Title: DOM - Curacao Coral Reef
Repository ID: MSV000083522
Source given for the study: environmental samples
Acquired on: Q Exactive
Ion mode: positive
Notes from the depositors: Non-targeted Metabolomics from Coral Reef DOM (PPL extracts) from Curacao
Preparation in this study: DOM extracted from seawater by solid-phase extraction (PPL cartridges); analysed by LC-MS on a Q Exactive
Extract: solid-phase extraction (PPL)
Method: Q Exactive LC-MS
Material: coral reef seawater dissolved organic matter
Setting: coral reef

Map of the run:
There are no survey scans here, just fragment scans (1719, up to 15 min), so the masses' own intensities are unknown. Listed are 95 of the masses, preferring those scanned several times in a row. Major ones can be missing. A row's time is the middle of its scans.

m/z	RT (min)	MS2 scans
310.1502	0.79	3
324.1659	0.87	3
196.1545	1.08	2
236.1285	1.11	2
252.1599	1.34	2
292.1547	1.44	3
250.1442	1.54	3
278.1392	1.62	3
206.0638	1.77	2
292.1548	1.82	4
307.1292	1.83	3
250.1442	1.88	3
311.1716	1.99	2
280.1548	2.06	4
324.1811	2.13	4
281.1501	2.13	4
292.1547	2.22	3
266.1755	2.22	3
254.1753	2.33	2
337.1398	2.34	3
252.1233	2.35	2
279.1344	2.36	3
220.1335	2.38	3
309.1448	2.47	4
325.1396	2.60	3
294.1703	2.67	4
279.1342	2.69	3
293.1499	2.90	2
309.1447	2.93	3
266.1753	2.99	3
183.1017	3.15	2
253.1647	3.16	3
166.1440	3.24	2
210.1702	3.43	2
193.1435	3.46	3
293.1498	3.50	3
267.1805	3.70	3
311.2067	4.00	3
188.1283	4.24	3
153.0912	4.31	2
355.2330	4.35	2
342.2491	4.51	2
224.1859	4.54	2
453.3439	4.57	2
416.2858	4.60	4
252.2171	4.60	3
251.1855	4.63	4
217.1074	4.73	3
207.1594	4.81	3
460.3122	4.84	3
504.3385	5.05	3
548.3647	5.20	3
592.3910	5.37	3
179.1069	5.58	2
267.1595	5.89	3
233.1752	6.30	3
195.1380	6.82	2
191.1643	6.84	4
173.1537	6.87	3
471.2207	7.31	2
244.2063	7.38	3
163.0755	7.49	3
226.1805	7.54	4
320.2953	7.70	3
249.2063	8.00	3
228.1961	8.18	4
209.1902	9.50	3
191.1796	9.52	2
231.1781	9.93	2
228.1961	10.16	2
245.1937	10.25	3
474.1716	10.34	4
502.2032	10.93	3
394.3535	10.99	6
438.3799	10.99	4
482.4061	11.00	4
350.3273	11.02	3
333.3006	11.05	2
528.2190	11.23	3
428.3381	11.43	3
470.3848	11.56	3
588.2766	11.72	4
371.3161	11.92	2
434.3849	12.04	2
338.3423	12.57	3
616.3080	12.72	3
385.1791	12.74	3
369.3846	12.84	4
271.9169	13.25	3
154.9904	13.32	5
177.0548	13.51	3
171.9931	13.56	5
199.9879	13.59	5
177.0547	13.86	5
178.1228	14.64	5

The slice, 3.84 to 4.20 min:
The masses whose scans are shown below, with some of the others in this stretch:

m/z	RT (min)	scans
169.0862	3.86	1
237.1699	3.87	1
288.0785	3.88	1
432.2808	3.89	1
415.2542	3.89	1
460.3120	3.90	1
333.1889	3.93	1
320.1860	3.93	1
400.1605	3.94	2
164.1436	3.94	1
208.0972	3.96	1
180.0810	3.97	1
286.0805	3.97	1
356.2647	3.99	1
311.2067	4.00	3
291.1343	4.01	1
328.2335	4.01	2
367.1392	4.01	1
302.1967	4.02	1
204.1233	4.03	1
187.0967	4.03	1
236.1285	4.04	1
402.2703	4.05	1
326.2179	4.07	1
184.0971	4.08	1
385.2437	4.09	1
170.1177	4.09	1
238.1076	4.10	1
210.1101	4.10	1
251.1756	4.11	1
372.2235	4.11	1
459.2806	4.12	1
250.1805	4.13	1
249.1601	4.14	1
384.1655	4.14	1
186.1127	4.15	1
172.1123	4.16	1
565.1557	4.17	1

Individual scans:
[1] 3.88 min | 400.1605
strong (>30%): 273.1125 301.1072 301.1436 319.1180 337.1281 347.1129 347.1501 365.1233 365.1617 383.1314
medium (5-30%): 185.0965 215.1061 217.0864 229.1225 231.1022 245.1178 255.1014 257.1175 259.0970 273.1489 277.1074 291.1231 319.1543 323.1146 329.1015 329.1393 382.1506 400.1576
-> Ion formula C18H26NO9+; adduct and structure open.
Peak formulas, by exact mass: 185.0965 = C13H13O+ | 215.1061 = C14H15O2+ | 217.0864 = C13H13O3+ | 229.1225 = C15H17O2+ | 231.1022 = C14H15O3+ | 245.1178 = C15H17O3+ | 255.1014 = C16H15O3+ | 257.1175 = C16H17O3+ | 259.0970 = C15H15O4+ | 273.1125 = C16H17O4+ | 273.1489 = C17H21O3+ | 277.1074 = C15H17O5+ | 291.1231 = C16H19O5+ | 301.1072 = C17H17O5+ | 319.1180 = C17H19O6+ | 329.1015 = C18H17O6+ | 337.1281 = C17H21O7+ | 347.1129 = C18H19O7+ | 365.1233 = C18H21O8+ | 382.1506 = C18H24NO8+ | 400.1576 = precursor

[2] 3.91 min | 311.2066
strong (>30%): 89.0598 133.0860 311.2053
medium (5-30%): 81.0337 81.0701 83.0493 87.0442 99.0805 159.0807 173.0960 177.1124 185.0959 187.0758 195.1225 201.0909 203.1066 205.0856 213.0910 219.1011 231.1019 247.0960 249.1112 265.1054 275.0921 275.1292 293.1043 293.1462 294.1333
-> Ion C14H31O7+, likely [M+H]+ of C14H30O7; structure open.
Chance of each structure for C14H30O7 [M+H]+: CCC(CO)(CO)COCCOCCOCCOCCO 16% | other 84%
Peak formulas, by exact mass: 81.0337 = C5H5O+ | 81.0701 = C6H9+ | 83.0493 = C5H7O+ | 87.0442 = C4H7O2+ | 89.0598 = C4H9O2+ | 99.0805 = C6H11O+ | 133.0860 = C6H13O3+ | 159.0807 = C11H11O+ | 177.1124 = C8H17O4+ | 195.1225 = C8H19O5+ | 311.2053 = precursor

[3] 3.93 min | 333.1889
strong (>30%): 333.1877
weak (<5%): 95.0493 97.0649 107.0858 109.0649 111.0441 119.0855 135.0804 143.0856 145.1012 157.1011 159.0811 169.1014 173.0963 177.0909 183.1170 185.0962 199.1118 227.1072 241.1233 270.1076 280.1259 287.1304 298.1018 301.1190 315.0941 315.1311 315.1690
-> Comes out with scan 2, and the two masses fit one molecule, C14H30O7, as [M+H]+ there and [M+Na]+ here. The ion is then C14H30NaO7+.

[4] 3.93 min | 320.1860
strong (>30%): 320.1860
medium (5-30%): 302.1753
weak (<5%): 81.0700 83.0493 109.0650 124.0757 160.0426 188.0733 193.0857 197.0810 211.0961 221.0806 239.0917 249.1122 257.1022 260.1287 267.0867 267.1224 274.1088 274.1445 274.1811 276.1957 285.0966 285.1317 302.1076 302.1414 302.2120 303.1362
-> Ion C18H26NO4+, likely [M+H]+ of C18H25NO4; structure open.
Chance of each structure for C18H25NO4 [M+H]+: COc1ccc(N(C)C(=O)CC2(CC(=O)O)CCCCC2)cc1 15% | other 85%
Peak formulas, by exact mass: 81.0700 = C6H9+ | 83.0493 = C5H7O+ | 109.0650 = C7H9O+ | 124.0757 = C7H10NO+ | 193.0857 = C11H13O3+ | 197.0810 = C10H13O4+ | 211.0961 = C11H15O4+ | 221.0806 = C12H13O4+ | 249.1122 = C14H17O4+ | 260.1287 = C15H18NO3+ | 274.1445 = C16H20NO3+ | 274.1811 = C17H24NO2+ | 276.1957 = C17H26NO2+ | 302.1753 = C18H24NO3+ | 320.1860 = precursor

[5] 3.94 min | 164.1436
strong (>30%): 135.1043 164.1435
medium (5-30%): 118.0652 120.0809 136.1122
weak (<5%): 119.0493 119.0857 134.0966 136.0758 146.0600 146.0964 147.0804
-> Ion C11H18N+, likely [M+H]+ of C11H17N; structure open. Class: Benzene and substituted derivatives.
Chance of each structure for C11H17N [M+H]+: N,N-diethyl-3-methylaniline, CCN(CC)c1cccc(C)c1 48% | N,N-diethyl-4-methylaniline, CCN(CC)c1ccc(C)cc1 4% | other 48%
Peak formulas, by exact mass: 120.0809 = C8H10N+ | 135.1043 = C9H13N+• | 136.1122 = C9H14N+ | 164.1435 = precursor

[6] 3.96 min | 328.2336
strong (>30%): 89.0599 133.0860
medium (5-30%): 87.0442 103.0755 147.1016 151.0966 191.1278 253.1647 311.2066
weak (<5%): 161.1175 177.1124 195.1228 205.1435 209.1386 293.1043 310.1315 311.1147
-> Appears at about the same time as scan 2, and together they fit one molecule, C14H30O7, as [M+H]+ there and [M+NH4]+ here. That would make the ion C14H34NO7+.
Chance of each structure for C14H30O7 [M+NH4]+: OCCCOCCOCCOCCOCCOCCCO 10% | OCCCOCCCOCCOCCOCCOCCO (in silico) 5% | CC(O)COC(C)COCCOCCOCCOCCO (in silico) 4% | other 81%
Peak formulas, by exact mass: 87.0442 = C4H7O2+ | 89.0599 = C4H9O2+ | 103.0755 = C5H11O2+ | 133.0860 = C6H13O3+ | 147.1016 = C7H15O3+ | 151.0966 = C6H15O4+ | 177.1124 = C8H17O4+ | 195.1228 = C8H19O5+ | 209.1386 = C9H21O5+ | 253.1647 = C11H25O6+ | 311.2066 = C14H31O7+

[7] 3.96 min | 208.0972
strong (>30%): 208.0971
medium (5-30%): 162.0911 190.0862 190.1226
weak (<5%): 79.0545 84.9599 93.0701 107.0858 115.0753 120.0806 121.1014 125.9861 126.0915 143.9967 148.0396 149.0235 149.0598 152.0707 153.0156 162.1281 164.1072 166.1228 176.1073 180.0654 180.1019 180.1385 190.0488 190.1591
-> Ion formula C11H14NO3+; adduct and structure open.
Peak formulas, by exact mass: 79.0545 = C6H7+ | 93.0701 = C7H9+ | 107.0858 = C8H11+ | 115.0753 = C6H11O2+ | 120.0806 = C8H10N+ | 121.1014 = C9H13+ | 126.0915 = C7H12NO+ | 148.0396 = C8H6NO2+ | 149.0235 = C8H5O3+ | 149.0598 = C9H9O2+ | 152.0707 = C8H10NO2+ | 162.0911 = C10H12NO+ | 164.1072 = C10H14NO+ | 180.0654 = C9H10NO3+ | 180.1019 = C10H14NO2+ | 190.0862 = C11H12NO2+ | 208.0971 = precursor

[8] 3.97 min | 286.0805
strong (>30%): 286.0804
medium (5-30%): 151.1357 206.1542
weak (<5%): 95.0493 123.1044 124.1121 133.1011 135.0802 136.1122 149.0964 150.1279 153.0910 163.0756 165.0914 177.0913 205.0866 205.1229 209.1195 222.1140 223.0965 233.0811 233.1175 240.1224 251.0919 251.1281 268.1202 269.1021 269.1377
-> Tentative formulas, best first: C13H21BrNO+, score 0.51. The first would be C13H20BrNO as [M+H]+. Under C13H21BrNO+: assigned ions: 206.1542 C13H20NO+, 150.1279 C10H16N+, 136.1122 C9H14N+, 124.1121 C8H14N+. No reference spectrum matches.

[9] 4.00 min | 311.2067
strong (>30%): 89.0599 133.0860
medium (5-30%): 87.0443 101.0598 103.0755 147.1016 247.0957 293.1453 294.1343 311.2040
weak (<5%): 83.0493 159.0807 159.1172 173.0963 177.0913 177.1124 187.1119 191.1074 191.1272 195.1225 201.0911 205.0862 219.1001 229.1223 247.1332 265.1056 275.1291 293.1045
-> Ion C14H31O7+, likely [M+H]+ of C14H30O7; structure open.
Peak formulas, by exact mass: 87.0443 = C4H7O2+ | 89.0599 = C4H9O2+ | 101.0598 = C5H9O2+ | 103.0755 = C5H11O2+ | 133.0860 = C6H13O3+ | 147.1016 = C7H15O3+ | 311.2040 = precursor

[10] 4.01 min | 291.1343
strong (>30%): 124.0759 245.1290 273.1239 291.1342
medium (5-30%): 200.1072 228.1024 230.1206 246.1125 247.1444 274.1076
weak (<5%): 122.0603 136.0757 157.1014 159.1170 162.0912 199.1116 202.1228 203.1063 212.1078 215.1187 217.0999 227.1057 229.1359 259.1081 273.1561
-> Ion formula C15H19N2O4+; adduct and structure open.
Peak formulas, by exact mass: 124.0759 = C7H10NO+ | 136.0757 = C8H10NO+ | 200.1072 = C13H14NO+ | 202.1228 = C13H16NO+ | 228.1024 = C14H14NO2+ | 245.1290 = C14H17N2O2+ | 246.1125 = C14H16NO3+ | 247.1444 = C14H19N2O2+ | 273.1239 = C15H17N2O3+ | 274.1076 = C15H16NO4+ | 291.1342 = precursor

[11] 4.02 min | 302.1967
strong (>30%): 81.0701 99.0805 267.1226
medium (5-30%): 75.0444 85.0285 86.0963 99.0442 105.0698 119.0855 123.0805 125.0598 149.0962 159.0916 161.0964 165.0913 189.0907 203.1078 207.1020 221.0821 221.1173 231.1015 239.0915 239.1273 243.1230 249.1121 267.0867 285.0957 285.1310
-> Losses from the precursor: C3H9N to 243.1230. Low-mass fragments fit 159.0916 C10H11N2+, 125.0598 C7H9O2+, 123.0805 C8H11O+, 99.0805 C6H11O+, 99.0442 C5H7O2+, 86.0963 C5H12N+, 85.0285 C4H5O2+, 81.0701 C6H9+, 75.0444 C3H7O2+. No formula scored well. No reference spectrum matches.

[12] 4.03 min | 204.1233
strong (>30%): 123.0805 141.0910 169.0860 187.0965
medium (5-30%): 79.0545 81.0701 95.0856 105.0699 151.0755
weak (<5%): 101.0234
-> Ion formula C9H18NO4+; adduct and structure open.
Peak formulas, by exact mass: 79.0545 = C6H7+ | 81.0701 = C6H9+ | 95.0856 = C7H11+ | 105.0699 = C8H9+ | 123.0805 = C8H11O+ | 141.0910 = C8H13O2+ | 151.0755 = C9H11O2+ | 169.0860 = C9H13O3+ | 187.0965 = C9H15O4+

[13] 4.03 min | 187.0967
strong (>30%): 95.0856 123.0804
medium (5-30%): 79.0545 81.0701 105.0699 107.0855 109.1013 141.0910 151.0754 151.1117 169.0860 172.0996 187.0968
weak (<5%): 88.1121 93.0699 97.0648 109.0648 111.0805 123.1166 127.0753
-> Ion formula C9H15O4+; adduct and structure open.
Peak formulas, by exact mass: 79.0545 = C6H7+ | 81.0701 = C6H9+ | 95.0856 = C7H11+ | 105.0699 = C8H9+ | 107.0855 = C8H11+ | 109.0648 = C7H9O+ | 109.1013 = C8H13+ | 123.0804 = C8H11O+ | 141.0910 = C8H13O2+ | 151.0754 = C9H11O2+ | 169.0860 = C9H13O3+ | 187.0968 = precursor

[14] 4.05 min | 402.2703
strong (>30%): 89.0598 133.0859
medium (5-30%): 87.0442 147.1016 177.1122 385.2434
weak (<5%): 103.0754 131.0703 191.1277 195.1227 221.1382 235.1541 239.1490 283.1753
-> Ion C17H40NO9+, likely [M+NH4]+ of C17H36O9; structure open. Class: Organooxygen compounds.
Peak formulas, by exact mass: 87.0442 = C4H7O2+ | 89.0598 = C4H9O2+ | 133.0859 = C6H13O3+ | 147.1016 = C7H15O3+ | 177.1122 = C8H17O4+ | 239.1490 = C10H23O6+ | 385.2434 = C17H37O9+

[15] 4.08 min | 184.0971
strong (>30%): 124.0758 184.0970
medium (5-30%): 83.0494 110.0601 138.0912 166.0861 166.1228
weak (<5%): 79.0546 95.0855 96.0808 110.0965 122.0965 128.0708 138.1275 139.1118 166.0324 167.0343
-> Ion formula C9H14NO3+; adduct and structure open.
Peak formulas, by exact mass: 83.0494 = C5H7O+ | 110.0601 = C6H8NO+ | 124.0758 = C7H10NO+ | 138.0912 = C8H12NO+ | 166.0861 = C9H12NO2+ | 184.0970 = precursor

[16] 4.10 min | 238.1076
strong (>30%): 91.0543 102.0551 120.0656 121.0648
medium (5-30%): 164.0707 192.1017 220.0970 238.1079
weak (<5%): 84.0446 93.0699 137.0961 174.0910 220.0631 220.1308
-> [M+H]+ of C12H15NO4; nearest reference CC(O)C(NC(=O)Cc1ccccc1)C(=O)O, or a close isomer.
Peak formulas, by exact mass: 84.0446 = C4H6NO+ | 91.0543 = C7H7+ | 102.0551 = C4H8NO2+ | 120.0656 = C4H10NO3+ | 174.0910 = C11H12NO+ | 192.1017 = C11H14NO2+ | 220.0970 = C12H14NO3+ | 238.1079 = precursor

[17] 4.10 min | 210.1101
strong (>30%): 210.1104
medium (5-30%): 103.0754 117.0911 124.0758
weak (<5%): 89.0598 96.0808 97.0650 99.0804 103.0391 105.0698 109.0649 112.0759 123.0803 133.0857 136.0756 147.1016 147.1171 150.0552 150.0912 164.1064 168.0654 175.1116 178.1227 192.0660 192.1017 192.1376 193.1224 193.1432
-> Ion C9H17NNaO3+, likely [M+Na]+ of C9H17NO3; structure open. Class: Fatty Acyls. This ion alone may not settle the call.
Peak formulas, by exact mass: 89.0598 = C4H9O2+ | 96.0808 = C6H10N+ | 97.0650 = C6H9O+ | 99.0804 = C6H11O+ | 103.0391 = C4H7O3+ | 103.0754 = C5H11O2+ | 105.0698 = C8H9+ | 109.0649 = C7H9O+ | 112.0759 = C6H10NO+ | 117.0911 = C6H13O2+ | 123.0803 = C8H11O+ | 124.0758 = C7H10NO+ | 133.0857 = C6H13O3+ | 136.0756 = C8H10NO+ | 147.1016 = C7H15O3+ | 150.0912 = C9H12NO+ | 210.1104 = precursor

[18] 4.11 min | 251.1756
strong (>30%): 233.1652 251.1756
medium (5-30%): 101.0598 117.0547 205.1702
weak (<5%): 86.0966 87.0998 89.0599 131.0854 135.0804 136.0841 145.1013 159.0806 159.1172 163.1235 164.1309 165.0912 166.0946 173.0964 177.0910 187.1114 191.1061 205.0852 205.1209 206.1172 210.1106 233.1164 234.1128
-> Ion C14H23N2O2+, likely [M+H]+ of C14H22N2O2; structure open.
Peak formulas, by exact mass: 86.0966 = C5H12N+ | 101.0598 = C5H9O2+ | 165.0912 = C10H13O2+ | 205.1702 = C13H21N2+ | 233.1652 = C14H21N2O+ | 251.1756 = precursor

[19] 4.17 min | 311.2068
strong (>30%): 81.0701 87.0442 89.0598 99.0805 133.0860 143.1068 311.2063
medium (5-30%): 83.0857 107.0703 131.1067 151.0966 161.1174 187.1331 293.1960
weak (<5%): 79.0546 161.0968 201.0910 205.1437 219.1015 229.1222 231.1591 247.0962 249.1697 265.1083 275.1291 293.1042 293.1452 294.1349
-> Ion C14H31O7+, likely [M+H]+ of C14H30O7; structure open.
Peak formulas, by exact mass: 79.0546 = C6H7+ | 81.0701 = C6H9+ | 83.0857 = C6H11+ | 87.0442 = C4H7O2+ | 89.0598 = C4H9O2+ | 99.0805 = C6H11O+ | 107.0703 = C4H11O3+ | 131.1067 = C7H15O2+ | 133.0860 = C6H13O3+ | 143.1068 = C8H15O2+ | 151.0966 = C6H15O4+ | 161.1174 = C8H17O3+ | 231.1591 = C12H23O4+ | 293.1960 = C14H29O6+ | 311.2063 = precursor

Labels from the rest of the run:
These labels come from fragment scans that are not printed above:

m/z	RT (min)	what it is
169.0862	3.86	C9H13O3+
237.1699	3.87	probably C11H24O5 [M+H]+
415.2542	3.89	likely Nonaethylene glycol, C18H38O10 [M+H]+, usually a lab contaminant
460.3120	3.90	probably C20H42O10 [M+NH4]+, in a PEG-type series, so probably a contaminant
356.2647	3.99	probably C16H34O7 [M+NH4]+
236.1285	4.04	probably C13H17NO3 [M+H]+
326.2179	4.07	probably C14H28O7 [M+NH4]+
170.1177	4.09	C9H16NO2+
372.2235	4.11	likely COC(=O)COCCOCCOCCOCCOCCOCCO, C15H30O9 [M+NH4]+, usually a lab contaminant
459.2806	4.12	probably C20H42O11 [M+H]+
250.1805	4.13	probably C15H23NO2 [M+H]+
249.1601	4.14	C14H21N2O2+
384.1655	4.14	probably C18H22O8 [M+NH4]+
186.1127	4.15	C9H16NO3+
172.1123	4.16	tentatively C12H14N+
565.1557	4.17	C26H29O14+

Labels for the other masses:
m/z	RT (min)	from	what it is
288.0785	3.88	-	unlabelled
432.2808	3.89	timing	probably [M+NH4]+ of the molecule that gives 415.2542 (likely Nonaethylene glycol), usually a lab contaminant
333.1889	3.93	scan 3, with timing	probably [M+Na]+ of the molecule that gives 311.2067 (C14H30O7), in a PEG-type series, so probably a contaminant
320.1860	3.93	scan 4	probably C18H25NO4 [M+H]+
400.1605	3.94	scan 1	C18H26NO9+
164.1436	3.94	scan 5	probably C11H17N [M+H]+
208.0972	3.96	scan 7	C11H14NO3+
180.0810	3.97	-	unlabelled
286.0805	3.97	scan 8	unlabelled
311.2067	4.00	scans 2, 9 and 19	probably C14H30O7 [M+H]+, in a PEG-type series, so probably a contaminant
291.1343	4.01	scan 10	C15H19N2O4+
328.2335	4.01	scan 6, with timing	probably [M+NH4]+ of the molecule that gives 311.2067 (C14H30O7), in a PEG-type series, so probably a contaminant
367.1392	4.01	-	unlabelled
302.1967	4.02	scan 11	unlabelled
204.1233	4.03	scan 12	C9H18NO4+
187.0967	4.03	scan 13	C9H15O4+
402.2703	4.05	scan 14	probably C17H36O9 [M+NH4]+, in a PEG-type series, so probably a contaminant
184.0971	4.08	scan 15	C9H14NO3+
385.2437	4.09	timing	probably [M+H]+ of the molecule that gives 402.2703 (C17H36O9), in a PEG-type series, so probably a contaminant
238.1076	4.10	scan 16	tentatively CC(O)C(NC(=O)Cc1ccccc1)C(=O)O or an isomer, C12H15NO4 [M+H]+
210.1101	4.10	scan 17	probably C9H17NO3 [M+Na]+
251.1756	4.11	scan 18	probably C14H22N2O2 [M+H]+

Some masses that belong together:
- At 3.89 min, 2 masses probably come from one molecule, likely Nonaethylene glycol (C18H38O10), usually a lab contaminant: 415.2542 [M+H]+ and 432.2808 [M+NH4]+.
- At 4.00 min, 3 masses probably come from one molecule, C14H30O7, in a PEG-type series, so probably a contaminant: 311.2067 [M+H]+, 333.1889 [M+Na]+ and 328.2335 [M+NH4]+.
- At 4.05 min, 2 masses probably come from one molecule, C17H36O9, in a PEG-type series, so probably a contaminant: 402.2703 [M+NH4]+ and 385.2437 [M+H]+.